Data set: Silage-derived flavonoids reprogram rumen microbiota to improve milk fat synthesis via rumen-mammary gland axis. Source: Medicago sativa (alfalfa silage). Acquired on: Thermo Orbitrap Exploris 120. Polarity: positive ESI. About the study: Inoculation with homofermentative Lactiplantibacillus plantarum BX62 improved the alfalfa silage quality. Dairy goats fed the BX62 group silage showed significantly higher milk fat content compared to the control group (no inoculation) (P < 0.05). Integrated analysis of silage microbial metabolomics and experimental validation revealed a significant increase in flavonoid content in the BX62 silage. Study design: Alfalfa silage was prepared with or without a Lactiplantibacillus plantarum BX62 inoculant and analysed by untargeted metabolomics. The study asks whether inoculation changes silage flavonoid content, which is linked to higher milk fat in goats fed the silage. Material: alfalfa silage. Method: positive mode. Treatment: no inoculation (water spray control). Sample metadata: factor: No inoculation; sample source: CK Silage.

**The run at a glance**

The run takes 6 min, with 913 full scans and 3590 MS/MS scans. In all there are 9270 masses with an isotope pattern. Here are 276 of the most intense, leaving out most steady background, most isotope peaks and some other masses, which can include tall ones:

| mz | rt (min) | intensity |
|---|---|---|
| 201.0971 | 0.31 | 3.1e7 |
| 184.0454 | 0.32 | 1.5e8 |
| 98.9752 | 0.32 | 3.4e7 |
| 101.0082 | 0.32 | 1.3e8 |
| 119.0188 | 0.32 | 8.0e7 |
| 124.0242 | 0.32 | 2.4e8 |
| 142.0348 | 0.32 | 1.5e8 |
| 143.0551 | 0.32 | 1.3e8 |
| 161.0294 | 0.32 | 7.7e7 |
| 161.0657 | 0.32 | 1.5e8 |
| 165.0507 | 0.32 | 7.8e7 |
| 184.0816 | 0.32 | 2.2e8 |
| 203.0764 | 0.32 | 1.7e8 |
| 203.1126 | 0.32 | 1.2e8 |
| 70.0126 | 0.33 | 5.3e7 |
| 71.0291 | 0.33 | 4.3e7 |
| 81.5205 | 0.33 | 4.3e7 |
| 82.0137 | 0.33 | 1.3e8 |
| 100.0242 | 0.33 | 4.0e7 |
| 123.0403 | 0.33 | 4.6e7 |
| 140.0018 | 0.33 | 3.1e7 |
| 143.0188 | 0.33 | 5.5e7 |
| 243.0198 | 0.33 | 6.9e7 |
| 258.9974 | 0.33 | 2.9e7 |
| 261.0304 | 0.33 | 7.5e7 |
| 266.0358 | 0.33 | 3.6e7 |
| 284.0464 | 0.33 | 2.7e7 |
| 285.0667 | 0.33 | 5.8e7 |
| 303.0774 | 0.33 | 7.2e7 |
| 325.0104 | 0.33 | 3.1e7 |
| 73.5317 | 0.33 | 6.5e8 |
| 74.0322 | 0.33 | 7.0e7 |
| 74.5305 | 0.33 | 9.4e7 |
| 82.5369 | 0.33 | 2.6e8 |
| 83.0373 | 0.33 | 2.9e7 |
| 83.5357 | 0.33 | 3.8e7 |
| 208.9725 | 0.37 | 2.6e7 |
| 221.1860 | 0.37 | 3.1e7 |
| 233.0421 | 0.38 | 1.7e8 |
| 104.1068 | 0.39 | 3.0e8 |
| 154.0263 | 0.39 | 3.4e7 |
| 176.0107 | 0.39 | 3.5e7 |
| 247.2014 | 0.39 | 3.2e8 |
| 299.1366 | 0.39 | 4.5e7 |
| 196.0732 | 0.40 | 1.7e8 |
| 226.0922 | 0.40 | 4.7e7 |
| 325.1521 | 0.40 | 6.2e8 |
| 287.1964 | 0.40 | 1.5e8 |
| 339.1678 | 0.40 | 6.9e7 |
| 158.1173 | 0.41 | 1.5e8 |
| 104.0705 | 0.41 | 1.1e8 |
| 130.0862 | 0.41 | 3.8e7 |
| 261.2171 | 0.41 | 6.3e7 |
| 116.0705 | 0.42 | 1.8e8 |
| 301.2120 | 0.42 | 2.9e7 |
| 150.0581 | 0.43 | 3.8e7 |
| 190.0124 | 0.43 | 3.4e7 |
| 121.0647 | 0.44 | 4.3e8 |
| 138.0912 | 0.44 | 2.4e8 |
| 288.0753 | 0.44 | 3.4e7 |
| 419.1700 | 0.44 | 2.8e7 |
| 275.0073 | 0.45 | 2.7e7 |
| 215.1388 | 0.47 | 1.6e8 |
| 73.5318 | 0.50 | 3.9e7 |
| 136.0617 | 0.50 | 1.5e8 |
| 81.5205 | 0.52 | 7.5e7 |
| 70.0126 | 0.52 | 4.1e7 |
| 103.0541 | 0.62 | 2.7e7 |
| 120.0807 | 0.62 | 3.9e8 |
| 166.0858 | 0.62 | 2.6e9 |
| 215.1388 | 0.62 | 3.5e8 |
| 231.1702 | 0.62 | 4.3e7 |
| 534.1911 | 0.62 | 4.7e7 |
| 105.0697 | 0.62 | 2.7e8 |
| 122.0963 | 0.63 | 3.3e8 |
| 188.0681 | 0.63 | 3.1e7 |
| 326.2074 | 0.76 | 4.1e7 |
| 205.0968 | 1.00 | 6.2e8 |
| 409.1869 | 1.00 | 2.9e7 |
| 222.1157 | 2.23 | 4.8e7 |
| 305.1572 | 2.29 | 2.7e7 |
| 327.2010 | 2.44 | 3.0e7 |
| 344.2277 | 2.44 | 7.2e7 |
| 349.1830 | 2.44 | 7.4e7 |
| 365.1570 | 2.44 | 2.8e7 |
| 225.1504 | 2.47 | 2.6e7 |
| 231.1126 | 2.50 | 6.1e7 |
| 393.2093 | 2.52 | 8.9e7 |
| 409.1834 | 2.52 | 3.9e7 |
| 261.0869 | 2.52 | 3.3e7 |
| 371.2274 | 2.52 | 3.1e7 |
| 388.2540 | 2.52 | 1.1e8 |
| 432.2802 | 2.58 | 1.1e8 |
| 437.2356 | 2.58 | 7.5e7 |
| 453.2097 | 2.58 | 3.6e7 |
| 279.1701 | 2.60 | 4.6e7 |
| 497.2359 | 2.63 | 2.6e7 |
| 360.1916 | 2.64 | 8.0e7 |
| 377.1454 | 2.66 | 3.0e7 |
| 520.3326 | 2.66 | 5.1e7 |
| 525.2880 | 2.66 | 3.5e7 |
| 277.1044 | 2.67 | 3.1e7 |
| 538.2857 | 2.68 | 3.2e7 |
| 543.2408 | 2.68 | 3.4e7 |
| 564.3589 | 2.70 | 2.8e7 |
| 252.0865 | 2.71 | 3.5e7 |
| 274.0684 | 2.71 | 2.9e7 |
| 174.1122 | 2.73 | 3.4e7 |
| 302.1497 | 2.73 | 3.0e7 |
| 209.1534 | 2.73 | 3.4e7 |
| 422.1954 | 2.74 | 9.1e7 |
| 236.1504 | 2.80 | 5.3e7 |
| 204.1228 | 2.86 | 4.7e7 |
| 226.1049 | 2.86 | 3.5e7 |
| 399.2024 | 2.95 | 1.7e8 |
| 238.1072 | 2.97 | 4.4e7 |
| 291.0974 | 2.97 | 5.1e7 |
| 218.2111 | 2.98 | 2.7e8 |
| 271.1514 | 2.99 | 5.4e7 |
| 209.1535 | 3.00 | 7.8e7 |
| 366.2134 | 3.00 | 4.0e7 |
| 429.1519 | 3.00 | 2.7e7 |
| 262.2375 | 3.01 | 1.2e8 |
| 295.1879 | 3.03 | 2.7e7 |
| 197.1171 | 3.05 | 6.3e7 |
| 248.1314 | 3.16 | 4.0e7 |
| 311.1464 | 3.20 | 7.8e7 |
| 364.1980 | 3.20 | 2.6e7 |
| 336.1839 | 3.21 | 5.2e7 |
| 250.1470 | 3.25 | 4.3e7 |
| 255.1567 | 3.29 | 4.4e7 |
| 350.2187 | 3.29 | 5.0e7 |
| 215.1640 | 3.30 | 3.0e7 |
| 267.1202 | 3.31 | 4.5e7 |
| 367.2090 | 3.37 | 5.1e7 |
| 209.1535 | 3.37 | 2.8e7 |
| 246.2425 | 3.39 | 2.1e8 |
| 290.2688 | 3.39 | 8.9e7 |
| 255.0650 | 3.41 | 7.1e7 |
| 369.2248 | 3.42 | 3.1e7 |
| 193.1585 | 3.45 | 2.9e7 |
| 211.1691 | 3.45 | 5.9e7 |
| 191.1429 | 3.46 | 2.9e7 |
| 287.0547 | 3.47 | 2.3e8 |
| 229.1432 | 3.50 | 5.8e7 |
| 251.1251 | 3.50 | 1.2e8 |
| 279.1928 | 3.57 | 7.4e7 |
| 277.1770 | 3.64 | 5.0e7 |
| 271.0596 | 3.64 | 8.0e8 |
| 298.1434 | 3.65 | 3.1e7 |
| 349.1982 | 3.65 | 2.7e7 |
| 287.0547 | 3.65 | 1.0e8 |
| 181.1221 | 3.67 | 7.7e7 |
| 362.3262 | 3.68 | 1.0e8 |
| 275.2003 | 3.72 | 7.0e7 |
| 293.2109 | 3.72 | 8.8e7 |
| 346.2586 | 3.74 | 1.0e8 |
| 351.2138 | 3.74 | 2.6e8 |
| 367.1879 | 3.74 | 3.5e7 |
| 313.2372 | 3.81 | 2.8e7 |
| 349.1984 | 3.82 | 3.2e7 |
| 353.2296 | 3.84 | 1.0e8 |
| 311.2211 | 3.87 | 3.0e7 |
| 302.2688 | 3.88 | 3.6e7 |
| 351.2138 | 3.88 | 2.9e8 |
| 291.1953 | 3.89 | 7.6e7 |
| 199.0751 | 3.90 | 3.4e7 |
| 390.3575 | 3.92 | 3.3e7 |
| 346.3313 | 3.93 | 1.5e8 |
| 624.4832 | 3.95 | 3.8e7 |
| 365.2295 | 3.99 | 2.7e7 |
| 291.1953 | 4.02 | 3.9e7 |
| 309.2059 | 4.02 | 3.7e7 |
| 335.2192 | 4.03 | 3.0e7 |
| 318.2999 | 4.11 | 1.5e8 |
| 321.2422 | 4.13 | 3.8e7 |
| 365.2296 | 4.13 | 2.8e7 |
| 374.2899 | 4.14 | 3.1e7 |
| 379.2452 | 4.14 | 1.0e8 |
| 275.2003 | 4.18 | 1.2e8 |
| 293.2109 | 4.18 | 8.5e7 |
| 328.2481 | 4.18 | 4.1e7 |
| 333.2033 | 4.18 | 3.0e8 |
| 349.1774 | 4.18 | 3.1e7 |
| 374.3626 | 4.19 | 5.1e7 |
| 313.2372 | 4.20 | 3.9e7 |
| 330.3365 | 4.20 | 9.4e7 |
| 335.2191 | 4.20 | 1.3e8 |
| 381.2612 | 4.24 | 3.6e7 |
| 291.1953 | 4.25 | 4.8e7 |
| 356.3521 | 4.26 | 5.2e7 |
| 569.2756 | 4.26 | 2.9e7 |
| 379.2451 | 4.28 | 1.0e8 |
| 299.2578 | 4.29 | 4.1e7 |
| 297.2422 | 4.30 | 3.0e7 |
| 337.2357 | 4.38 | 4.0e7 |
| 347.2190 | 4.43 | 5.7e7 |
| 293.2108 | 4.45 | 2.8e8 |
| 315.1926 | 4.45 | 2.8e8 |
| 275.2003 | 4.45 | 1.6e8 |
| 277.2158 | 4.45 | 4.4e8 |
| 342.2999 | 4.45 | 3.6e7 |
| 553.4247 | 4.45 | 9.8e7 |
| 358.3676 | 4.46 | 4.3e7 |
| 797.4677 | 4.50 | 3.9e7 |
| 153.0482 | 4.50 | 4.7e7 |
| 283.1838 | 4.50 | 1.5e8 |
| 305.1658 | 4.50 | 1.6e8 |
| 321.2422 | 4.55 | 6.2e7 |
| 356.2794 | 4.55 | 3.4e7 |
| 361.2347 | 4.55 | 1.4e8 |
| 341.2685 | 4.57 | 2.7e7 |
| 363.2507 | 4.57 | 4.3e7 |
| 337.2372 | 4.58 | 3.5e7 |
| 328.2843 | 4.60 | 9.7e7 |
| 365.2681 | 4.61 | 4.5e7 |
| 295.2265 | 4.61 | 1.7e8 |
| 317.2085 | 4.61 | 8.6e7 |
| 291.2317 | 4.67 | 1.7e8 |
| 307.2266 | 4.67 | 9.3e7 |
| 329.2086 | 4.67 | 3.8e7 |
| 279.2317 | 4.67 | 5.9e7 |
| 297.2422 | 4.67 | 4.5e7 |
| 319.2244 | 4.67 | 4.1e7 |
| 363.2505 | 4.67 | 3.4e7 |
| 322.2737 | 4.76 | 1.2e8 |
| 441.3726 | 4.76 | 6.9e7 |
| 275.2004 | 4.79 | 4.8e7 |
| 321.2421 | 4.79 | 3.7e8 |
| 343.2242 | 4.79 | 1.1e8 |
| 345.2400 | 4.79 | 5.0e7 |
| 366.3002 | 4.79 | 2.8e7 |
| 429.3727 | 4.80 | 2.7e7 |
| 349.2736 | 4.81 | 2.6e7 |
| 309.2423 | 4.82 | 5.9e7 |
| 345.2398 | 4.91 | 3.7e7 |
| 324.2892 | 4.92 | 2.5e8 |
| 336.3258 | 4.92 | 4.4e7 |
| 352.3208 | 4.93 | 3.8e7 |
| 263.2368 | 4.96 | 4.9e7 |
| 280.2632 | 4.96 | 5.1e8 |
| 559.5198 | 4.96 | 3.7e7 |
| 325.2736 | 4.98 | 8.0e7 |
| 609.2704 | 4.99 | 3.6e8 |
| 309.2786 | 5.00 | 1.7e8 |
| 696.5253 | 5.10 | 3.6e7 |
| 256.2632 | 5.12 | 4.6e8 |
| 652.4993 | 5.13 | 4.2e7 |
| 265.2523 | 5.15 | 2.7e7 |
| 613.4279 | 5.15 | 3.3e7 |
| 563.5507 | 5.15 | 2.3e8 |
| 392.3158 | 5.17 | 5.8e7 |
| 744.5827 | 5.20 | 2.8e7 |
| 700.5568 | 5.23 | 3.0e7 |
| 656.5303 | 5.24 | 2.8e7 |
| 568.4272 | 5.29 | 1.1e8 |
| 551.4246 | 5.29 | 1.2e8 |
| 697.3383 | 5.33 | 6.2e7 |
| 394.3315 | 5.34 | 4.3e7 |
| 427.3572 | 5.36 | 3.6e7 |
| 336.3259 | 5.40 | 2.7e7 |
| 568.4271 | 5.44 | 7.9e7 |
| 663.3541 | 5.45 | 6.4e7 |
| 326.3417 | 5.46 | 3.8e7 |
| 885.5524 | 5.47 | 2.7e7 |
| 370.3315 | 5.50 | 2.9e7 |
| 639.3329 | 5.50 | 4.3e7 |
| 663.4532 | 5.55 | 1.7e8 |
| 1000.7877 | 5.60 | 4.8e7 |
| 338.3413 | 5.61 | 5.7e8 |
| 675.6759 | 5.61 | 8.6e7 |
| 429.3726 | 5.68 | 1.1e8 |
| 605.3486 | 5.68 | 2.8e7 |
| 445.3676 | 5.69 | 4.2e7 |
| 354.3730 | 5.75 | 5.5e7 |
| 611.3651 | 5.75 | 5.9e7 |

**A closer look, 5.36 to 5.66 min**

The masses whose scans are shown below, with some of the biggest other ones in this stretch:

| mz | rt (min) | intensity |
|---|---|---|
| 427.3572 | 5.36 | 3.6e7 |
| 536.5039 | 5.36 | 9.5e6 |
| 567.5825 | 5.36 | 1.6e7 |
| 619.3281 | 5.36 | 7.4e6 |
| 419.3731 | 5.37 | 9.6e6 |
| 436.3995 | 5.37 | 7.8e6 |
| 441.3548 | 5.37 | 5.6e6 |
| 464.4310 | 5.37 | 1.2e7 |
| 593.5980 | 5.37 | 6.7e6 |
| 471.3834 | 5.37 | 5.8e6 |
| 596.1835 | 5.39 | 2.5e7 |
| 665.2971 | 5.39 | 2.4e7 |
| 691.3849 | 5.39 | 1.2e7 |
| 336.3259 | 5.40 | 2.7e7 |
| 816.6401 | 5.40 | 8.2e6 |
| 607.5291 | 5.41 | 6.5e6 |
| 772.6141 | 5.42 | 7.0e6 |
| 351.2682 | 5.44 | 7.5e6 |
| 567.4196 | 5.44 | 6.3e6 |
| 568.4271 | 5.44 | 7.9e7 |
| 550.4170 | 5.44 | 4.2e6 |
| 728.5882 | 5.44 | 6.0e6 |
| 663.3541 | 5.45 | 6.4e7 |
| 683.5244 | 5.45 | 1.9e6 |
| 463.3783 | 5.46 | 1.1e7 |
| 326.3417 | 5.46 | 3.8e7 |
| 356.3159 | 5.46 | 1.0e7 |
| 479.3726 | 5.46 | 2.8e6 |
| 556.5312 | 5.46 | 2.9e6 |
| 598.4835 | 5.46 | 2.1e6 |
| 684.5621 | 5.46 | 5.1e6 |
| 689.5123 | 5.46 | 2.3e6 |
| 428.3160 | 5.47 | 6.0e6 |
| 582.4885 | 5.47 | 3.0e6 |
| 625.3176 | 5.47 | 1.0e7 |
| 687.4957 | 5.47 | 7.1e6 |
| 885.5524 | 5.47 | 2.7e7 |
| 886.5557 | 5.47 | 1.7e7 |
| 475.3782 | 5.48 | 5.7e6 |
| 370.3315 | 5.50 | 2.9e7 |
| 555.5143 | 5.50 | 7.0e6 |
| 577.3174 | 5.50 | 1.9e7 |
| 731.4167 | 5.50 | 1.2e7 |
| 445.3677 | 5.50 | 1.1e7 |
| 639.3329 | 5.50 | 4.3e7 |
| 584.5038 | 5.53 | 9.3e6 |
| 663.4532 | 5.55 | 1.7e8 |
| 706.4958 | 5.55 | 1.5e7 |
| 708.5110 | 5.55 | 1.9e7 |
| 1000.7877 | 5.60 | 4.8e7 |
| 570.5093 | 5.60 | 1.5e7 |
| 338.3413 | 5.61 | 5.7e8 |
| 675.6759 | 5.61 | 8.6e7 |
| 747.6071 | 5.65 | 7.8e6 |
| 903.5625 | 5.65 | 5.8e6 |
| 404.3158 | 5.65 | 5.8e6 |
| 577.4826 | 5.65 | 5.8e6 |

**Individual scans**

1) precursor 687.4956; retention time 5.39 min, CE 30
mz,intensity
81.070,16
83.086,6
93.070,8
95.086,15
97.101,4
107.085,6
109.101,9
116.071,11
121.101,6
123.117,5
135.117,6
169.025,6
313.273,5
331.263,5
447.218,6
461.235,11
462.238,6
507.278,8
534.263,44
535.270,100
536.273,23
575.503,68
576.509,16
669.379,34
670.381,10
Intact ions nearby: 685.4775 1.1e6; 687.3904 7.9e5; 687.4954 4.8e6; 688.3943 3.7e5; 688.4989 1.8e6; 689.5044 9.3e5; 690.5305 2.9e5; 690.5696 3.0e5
Assigned product ions: 575.503 C37H67O4+, 95.086 C7H11+, 81.070 C6H9+. Ion formula C38H72O8P+; adduct and structure open.

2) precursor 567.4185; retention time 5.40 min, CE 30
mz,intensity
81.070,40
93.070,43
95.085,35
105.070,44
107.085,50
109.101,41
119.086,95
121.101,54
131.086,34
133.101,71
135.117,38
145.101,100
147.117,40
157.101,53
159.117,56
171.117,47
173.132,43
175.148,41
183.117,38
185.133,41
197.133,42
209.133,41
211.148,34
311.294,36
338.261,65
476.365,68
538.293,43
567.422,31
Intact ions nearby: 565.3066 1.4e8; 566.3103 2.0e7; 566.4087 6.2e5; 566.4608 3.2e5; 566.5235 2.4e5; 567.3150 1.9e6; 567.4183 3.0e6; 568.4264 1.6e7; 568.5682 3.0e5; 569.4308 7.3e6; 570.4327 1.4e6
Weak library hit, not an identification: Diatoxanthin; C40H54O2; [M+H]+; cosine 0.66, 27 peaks. Low-mass fragments fit 159.117 C12H15+, 145.101 C11H13+, 133.101 C10H13+, 121.101 C9H13+, 119.086 C9H11+.

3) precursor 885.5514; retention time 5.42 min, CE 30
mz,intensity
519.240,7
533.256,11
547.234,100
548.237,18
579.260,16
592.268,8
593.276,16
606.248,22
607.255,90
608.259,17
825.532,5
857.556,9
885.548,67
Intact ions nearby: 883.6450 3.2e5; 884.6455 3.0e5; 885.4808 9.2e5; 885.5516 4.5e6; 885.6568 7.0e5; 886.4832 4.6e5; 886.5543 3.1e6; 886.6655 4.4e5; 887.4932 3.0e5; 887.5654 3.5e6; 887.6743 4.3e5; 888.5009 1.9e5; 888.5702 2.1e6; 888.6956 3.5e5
Peaks explained: 607.255 C35H35N4O6+, 547.234 C33H31N4O4+. Tentatively Pheophytin-b, C=Cc1c(C)c2cc3nc(c4c5[nH]c(cc6nc(cc1[nH]2)C(C=O)=C6CC)c(C)c5C(=O)C4C(=O)OC)C(CCC(=O)OCC=C(C)CCCC(C)CCCC(C)CCCC(C)C)C3C or a related isomer (C55H72N4O6, [M+H]+). Likely class: Tetrapyrroles and derivatives.

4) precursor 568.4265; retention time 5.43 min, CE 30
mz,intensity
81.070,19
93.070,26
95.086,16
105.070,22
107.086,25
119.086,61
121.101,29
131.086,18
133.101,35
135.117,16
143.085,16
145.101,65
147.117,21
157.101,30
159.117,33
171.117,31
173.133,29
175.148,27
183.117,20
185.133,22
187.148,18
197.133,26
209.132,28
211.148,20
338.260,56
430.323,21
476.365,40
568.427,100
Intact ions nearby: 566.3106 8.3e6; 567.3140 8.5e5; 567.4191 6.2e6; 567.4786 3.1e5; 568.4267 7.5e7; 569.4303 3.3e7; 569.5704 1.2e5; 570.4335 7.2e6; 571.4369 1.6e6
Candidate ion formulas, none certain: C38H54N3O+ 0.14. Low-mass fragments fit 171.117 C13H15+, 159.117 C12H15+, 145.101 C11H13+, 133.101 C10H13+, 119.086 C9H11+.

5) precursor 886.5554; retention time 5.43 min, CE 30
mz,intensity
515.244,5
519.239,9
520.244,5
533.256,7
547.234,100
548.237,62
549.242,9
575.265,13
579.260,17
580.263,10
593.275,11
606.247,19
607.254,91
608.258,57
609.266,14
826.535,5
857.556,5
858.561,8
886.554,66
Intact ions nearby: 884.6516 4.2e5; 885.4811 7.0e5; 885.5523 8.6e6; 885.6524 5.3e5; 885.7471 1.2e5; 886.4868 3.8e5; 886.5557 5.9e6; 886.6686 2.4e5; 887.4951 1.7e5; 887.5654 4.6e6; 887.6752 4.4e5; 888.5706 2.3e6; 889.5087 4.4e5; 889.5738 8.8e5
Tentatively Pheophytin-b, C=Cc1c(C)c2cc3nc(c4c5[nH]c(cc6nc(cc1[nH]2)C(C=O)=C6CC)c(C)c5C(=O)C4C(=O)OC)C(CCC(=O)OCC=C(C)CCCC(C)CCCC(C)CCCC(C)C)C3C or a related isomer (C55H72N4O6, [M+H]+). The selected precursor is its M+1 isotope peak.

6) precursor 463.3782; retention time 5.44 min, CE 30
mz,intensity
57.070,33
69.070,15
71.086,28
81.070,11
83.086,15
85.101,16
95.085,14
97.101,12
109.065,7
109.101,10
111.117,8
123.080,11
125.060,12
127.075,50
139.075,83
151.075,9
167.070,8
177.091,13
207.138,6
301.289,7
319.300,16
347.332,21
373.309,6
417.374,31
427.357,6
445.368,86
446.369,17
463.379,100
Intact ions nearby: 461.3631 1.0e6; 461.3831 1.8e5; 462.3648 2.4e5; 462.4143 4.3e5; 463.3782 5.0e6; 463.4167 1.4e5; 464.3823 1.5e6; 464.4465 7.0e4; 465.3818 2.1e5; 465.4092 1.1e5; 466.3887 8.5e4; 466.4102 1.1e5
Fragments: 445.368 C29H49O3+, 139.075 C8H11O2+. Ion formula C29H51O4+; adduct and structure open.

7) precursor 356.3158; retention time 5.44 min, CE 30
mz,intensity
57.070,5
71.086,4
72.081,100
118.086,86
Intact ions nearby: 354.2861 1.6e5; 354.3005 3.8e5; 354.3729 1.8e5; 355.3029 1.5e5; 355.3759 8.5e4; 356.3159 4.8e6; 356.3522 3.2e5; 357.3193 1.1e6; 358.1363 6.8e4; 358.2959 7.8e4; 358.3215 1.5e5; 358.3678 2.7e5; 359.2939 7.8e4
Assigned product ions: 118.086 C5H12NO2+, 72.081 C4H10N+. C21H42NO3+; most likely C21H41NO3 as [M+H]+. No structure assigned. Likely class: Carboxylic acids and derivatives.

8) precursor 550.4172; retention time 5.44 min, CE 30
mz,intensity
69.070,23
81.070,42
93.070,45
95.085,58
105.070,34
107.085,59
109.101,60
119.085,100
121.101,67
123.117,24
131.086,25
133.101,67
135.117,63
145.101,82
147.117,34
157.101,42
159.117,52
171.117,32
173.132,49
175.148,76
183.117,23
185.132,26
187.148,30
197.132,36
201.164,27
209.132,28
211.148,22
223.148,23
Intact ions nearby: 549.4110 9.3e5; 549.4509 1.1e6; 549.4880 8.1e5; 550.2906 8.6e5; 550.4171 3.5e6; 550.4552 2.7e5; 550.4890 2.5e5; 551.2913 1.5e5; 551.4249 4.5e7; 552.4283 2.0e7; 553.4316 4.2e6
Low-mass fragments fit 145.101 C11H13+, 135.117 C10H15+, 133.101 C10H13+, 121.101 C9H13+, 119.085 C9H11+.

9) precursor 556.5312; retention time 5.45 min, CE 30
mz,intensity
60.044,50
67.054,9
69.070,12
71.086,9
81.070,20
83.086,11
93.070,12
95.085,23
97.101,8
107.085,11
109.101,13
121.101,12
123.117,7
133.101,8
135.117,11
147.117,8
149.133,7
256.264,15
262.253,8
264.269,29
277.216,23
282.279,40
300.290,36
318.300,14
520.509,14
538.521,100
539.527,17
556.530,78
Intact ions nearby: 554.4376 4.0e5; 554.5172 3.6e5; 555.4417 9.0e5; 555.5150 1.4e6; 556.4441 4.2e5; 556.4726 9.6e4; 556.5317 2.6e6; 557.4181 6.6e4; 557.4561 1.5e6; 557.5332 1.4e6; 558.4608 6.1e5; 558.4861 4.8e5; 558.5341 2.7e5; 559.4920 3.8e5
Assigned ions: 538.521 C34H68NO3+, 300.290 C18H38NO2+, 282.279 C18H36NO+, 60.044 C2H6NO+. A weak lead: Cer 34:0;O3, C34H69NO4, [M+H]+.

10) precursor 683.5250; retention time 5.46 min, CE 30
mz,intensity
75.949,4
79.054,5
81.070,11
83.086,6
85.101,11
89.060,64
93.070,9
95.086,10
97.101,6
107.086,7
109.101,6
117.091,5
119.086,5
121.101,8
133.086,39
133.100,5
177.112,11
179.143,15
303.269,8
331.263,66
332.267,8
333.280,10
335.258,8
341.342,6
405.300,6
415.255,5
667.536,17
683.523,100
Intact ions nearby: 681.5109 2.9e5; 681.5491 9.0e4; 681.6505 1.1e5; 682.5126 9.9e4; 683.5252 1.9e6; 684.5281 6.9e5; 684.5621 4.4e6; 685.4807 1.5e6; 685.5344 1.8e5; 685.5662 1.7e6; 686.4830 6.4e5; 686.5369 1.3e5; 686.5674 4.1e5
Low-mass fragments fit 133.086 C6H13O3+, 95.086 C7H11+, 89.060 C4H9O2+, 85.101 C6H13+, 81.070 C6H9+. Often a marker: 133.086 (polyethylene glycol unit), 89.060 (polyethylene glycol unit); isomers are possible.

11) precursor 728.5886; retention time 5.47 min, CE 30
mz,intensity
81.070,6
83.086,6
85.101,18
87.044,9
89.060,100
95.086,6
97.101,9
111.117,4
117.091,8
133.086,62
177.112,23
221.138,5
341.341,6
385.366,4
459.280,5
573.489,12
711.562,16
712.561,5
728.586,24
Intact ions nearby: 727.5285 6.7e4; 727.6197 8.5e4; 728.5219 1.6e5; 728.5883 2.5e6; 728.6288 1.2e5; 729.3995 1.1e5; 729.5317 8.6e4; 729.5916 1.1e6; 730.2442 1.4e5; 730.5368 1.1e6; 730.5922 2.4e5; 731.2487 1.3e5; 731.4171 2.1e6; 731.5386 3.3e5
Fragments: 711.562 C38H79O11+, 97.101 C7H13+, 85.101 C6H13+. Tentatively CCCCCCCCCCCCCCCCCCOCCOCCOCCOCCOCCOCCOCCOCCOCCOCCO or a related isomer (C38H78O11, [M+NH4]+). Likely class: Organooxygen compounds.

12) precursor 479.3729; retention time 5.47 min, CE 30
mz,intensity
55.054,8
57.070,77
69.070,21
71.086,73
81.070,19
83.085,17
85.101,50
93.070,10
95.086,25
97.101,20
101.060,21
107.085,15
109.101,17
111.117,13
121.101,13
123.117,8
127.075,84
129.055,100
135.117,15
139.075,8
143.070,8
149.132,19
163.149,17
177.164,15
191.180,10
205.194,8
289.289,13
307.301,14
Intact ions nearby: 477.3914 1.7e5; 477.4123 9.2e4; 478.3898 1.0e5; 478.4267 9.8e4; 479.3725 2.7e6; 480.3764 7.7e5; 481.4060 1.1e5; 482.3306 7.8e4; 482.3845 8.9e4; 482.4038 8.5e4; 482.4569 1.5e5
Best ion formula, uncertain: C29H51O5+. This ion alone may not settle the call.

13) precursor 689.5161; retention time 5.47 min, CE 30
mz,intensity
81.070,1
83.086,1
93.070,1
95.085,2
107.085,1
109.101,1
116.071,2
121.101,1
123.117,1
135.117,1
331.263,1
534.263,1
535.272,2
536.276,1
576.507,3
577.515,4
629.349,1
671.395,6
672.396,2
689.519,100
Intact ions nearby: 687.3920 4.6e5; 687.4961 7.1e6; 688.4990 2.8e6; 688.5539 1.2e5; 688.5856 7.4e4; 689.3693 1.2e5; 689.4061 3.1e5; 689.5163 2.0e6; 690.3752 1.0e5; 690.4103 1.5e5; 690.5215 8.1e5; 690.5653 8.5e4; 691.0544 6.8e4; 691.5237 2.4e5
Best ion formula, uncertain: C36H74NaO10+. This ion alone may not settle the call.

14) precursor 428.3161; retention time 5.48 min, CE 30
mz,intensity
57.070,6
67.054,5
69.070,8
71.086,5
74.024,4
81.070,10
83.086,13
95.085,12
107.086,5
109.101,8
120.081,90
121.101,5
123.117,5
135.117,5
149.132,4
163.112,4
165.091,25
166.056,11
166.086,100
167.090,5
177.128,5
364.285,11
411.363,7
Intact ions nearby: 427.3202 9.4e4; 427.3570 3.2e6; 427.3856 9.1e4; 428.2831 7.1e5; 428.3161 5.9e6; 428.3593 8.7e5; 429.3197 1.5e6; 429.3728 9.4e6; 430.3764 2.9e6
Assigned product ions: 166.086 C9H12NO2+, 120.081 C8H10N+. C27H42NO3+; most likely C27H41NO3 as [M+H]+. No structure assigned. Likely class: Carboxylic acids and derivatives.

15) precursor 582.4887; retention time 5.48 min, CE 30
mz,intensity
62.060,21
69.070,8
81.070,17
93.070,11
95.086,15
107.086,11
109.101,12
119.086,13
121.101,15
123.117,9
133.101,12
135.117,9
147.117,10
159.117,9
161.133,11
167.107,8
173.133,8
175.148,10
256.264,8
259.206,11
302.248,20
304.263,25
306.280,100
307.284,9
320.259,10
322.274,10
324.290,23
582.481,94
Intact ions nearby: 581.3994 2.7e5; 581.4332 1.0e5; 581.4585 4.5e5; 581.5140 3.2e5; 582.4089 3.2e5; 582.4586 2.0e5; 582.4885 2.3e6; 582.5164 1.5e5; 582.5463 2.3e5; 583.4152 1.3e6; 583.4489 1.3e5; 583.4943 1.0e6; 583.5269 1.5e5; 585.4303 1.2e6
Candidate ion formulas, none certain: C38H64NO3+ 0.76. Assuming C38H64NO3+: fragments: 324.290 C20H38NO2+, 306.280 C20H36NO+, 304.263 C20H34NO+.

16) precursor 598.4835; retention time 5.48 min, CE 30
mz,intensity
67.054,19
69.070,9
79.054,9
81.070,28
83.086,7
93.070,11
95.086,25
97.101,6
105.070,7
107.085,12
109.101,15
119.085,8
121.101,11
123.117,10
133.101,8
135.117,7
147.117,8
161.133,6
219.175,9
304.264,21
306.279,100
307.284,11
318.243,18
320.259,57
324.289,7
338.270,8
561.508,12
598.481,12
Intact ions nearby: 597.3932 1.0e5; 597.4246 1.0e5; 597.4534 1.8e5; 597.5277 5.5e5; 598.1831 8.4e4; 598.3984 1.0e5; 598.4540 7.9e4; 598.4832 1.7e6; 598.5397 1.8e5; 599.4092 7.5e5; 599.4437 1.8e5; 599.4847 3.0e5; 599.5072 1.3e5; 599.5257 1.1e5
Best ion formula, uncertain: C38H64NO4+. This ion alone may not settle the call.

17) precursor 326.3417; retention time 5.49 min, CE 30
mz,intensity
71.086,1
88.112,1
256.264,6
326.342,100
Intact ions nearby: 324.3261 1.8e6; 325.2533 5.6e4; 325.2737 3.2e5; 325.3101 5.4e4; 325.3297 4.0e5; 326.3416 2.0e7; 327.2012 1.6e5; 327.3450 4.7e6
Assigned ions: 256.264 C16H34NO+, 88.112 C5H14N+. C21H44NO+; most likely C21H43NO as [M+H]+. No structure assigned.
Possible structures for C21H43NO [M+H]+ (probability): amylamine-C16:0, CCCCCCCCCCCCCCCC(=O)NCCCCC, p=10% | CCCCCCCCCCCCCCCC(=O)NCC(C)CC (in silico), p=3% | not listed, p=87%

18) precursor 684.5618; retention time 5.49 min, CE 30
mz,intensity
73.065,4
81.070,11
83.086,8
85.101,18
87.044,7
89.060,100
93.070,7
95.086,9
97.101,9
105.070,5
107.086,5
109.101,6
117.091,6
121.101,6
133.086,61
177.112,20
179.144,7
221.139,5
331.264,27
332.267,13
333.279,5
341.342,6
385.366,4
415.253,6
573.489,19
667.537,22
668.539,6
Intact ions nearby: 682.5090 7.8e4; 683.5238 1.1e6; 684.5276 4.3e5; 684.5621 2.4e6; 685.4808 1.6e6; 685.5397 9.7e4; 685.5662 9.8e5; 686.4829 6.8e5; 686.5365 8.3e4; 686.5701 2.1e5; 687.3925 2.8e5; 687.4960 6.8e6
Assigned ions: 667.537 C36H75O10+, 331.264 C22H35O2+, 85.101 C6H13+, 81.070 C6H9+. Tentatively CCCCCCCCCCCCCCCCCCOCCOCCOCCOCCOCCOCCOCCOCCOCCO or a related isomer (C36H74O10, [M+NH4]+).
Possible structures for C36H74O10 [M+NH4]+ (probability): CCCCCCCCCCCCCCCCCCOCCOCCOCCOCCOCCOCCOCCOCCOCCO, p=37% | not listed, p=63%

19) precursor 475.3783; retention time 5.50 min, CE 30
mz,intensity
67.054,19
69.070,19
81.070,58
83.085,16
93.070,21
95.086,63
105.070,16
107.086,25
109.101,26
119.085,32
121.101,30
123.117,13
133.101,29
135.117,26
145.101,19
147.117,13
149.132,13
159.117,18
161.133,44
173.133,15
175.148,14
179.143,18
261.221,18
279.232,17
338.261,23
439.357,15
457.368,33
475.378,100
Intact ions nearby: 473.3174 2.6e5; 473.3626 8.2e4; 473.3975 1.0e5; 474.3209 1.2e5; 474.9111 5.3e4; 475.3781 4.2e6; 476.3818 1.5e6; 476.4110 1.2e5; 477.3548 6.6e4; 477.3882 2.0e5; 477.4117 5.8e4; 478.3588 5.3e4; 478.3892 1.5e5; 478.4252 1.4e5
Fragments: 457.368 C30H49O3+, 161.133 C12H17+, 121.101 C9H13+, 119.085 C9H11+, 95.086 C7H11+, 81.070 C6H9+. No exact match. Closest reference: Panaxatriol, CC1(C)CCCC(C)(C2CCC3(C)C2C(O)CC2C4(C)CCC(O)C(C)(C)C4C(O)CC23C)O1 ([M+H-H2O]+ 459.3833), shifted by +15.9949 (+O). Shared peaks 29, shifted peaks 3. That gives C30H51O4+. Probably an extra oxygen (hydroxylated or oxidized form); the site is not known. Treat the relationship as a lead only.

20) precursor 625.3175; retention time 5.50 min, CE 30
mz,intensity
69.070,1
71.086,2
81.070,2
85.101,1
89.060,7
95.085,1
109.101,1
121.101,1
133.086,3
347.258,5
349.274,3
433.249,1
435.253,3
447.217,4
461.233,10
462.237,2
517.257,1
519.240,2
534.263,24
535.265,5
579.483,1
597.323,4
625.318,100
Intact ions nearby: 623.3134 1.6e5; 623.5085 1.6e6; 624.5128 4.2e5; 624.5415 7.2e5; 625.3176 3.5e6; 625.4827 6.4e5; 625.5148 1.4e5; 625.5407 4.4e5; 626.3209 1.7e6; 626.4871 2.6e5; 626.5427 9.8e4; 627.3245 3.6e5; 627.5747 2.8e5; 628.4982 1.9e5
Mass differences fit CO to 597.323. Low-mass fragments fit 133.086 C6H13O3+, 95.085 C7H11+, 89.060 C4H9O2+, 81.070 C6H9+, 71.086 C5H11+. Often a marker: 89.060 (polyethylene glycol unit); isomers are possible.

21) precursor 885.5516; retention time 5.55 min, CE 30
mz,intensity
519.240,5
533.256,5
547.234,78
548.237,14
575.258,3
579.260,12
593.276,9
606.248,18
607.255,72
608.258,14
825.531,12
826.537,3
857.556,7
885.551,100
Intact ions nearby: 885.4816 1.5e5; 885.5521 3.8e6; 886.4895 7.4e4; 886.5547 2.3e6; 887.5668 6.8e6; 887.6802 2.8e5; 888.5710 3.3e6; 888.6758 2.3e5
Fragment formulas: 825.531 C53H69N4O4+, 607.255 C35H35N4O6+, 579.260 C34H35N4O5+, 547.234 C33H31N4O4+. Tentatively Pheophytin-b, C=Cc1c(C)c2cc3nc(c4c5[nH]c(cc6nc(cc1[nH]2)C(C=O)=C6CC)c(C)c5C(=O)C4C(=O)OC)C(CCC(=O)OCC=C(C)CCCC(C)CCCC(C)CCCC(C)C)C3C or a related isomer (C55H72N4O6, [M+H]+). Likely class: Tetrapyrroles and derivatives.

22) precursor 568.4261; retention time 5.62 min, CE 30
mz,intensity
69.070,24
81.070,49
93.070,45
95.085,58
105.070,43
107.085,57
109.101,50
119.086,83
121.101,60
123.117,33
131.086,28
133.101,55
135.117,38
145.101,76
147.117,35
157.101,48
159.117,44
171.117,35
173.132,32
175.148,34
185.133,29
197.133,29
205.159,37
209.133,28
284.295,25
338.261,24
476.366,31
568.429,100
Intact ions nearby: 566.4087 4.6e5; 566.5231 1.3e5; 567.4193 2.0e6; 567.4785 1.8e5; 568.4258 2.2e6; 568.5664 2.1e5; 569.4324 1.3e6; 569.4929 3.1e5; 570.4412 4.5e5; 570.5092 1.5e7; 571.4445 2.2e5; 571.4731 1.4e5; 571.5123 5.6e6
Candidate ion formulas, none certain: C38H54N3O+ 0.54. Top candidate: [M+H]+ of C38H53N3O. Assuming C38H54N3O+: fragment formulas: 145.101 C11H13+, 119.086 C9H11+.

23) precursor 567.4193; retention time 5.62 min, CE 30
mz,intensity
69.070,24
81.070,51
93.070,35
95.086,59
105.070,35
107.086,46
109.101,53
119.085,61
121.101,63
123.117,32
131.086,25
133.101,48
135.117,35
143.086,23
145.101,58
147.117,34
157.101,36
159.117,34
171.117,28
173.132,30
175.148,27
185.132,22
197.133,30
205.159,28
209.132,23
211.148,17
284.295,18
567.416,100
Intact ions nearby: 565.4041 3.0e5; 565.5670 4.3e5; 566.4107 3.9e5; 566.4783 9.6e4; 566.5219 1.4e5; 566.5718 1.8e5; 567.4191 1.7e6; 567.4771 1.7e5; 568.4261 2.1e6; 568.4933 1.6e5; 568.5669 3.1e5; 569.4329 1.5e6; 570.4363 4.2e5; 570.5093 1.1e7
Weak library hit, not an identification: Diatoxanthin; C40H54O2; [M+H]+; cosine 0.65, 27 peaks. Low-mass fragments fit 145.101 C11H13+, 121.101 C9H13+, 119.085 C9H11+, 109.101 C8H13+, 95.086 C7H11+.

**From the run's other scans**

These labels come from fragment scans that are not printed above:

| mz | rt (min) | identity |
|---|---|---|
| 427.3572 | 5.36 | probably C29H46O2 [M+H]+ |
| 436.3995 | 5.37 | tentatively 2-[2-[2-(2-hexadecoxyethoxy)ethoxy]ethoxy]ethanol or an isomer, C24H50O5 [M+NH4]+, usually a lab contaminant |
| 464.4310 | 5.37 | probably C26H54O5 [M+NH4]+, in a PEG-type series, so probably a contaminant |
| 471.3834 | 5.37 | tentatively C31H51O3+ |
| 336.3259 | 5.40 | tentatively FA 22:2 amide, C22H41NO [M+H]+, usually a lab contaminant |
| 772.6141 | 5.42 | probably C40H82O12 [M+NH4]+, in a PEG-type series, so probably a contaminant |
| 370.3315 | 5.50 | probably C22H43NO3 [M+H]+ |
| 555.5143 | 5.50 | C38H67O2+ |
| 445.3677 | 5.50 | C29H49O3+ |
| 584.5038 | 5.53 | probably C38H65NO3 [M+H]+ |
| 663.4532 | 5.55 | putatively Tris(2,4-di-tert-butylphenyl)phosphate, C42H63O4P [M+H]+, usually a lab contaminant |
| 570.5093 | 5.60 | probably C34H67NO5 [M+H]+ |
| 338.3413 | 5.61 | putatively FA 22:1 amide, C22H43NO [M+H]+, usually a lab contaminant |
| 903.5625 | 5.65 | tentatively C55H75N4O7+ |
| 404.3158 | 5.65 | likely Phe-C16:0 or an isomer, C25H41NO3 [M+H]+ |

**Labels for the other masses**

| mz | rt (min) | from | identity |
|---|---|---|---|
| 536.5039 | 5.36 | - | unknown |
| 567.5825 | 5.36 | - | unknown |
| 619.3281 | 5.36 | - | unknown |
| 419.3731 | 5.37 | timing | probably [M+H]+ of the molecule that gives 436.3995 (C24H50O5), usually a lab contaminant |
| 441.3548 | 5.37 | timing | probably [M+Na]+ of the molecule that gives 436.3995 (C24H50O5), usually a lab contaminant |
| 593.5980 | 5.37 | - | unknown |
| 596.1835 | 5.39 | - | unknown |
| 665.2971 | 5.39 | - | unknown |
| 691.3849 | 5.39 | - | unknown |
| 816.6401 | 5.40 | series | probably a PEG-type polymer or detergent, in a series 44.026 Da apart in neutral mass |
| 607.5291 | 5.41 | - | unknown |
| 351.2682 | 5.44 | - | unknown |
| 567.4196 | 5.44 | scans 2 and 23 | unknown |
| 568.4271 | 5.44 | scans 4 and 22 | unknown |
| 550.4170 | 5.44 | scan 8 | unknown |
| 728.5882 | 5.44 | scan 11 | tentatively CCCCCCCCCCCCCCCCCCOCCOCCOCCOCCOCCOCCOCCOCCOCCOCCO or an isomer, C38H78O11 [M+NH4]+, usually a lab contaminant |
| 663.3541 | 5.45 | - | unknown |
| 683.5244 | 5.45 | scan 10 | unknown |
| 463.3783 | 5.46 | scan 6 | C29H51O4+ |
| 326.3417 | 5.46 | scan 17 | probably C21H43NO [M+H]+ |
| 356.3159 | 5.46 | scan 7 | probably C21H41NO3 [M+H]+ |
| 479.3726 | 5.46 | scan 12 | tentatively C29H51O5+ |
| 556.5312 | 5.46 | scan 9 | tentatively Cer 34:0;O3, C34H69NO4 [M+H]+ |
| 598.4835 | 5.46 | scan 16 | tentatively C38H64NO4+ |
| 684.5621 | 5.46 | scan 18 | tentatively CCCCCCCCCCCCCCCCCCOCCOCCOCCOCCOCCOCCOCCOCCOCCO or an isomer, C36H74O10 [M+NH4]+, usually a lab contaminant |
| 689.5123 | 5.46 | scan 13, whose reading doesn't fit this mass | unknown |
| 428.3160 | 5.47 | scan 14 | probably C27H41NO3 [M+H]+ |
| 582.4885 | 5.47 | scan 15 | unknown |
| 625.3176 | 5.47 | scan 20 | unknown |
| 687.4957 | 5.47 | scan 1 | probably C38H72O8P+ |
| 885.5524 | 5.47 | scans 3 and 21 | tentatively Pheophytin-b or an isomer, C55H72N4O6 [M+H]+ |
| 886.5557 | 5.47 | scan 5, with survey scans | probably an isotope peak of 885.5524 |
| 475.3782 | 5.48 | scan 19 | C30H51O4+ |
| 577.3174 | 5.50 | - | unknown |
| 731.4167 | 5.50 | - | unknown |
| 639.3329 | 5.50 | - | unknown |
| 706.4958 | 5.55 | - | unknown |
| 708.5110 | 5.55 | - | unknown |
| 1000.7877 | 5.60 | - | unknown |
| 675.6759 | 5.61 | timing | probably [2M+H]+ of the molecule that gives 338.3413 (putatively FA 22:1 amide), usually a lab contaminant |
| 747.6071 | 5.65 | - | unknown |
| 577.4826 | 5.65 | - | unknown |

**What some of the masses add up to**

- At 5.37 min, 3 masses probably come from one molecule, tentatively 2-[2-[2-(2-hexadecoxyethoxy)ethoxy]ethoxy]ethanol or an isomer (C24H50O5), usually a lab contaminant: 436.3995 [M+NH4]+, 419.3731 [M+H]+ and 441.3548 [M+Na]+.
- At 5.61 min, 2 masses probably come from one molecule, putatively FA 22:1 amide (C22H43NO), usually a lab contaminant: 338.3413 [M+H]+ and 675.6759 [2M+H]+.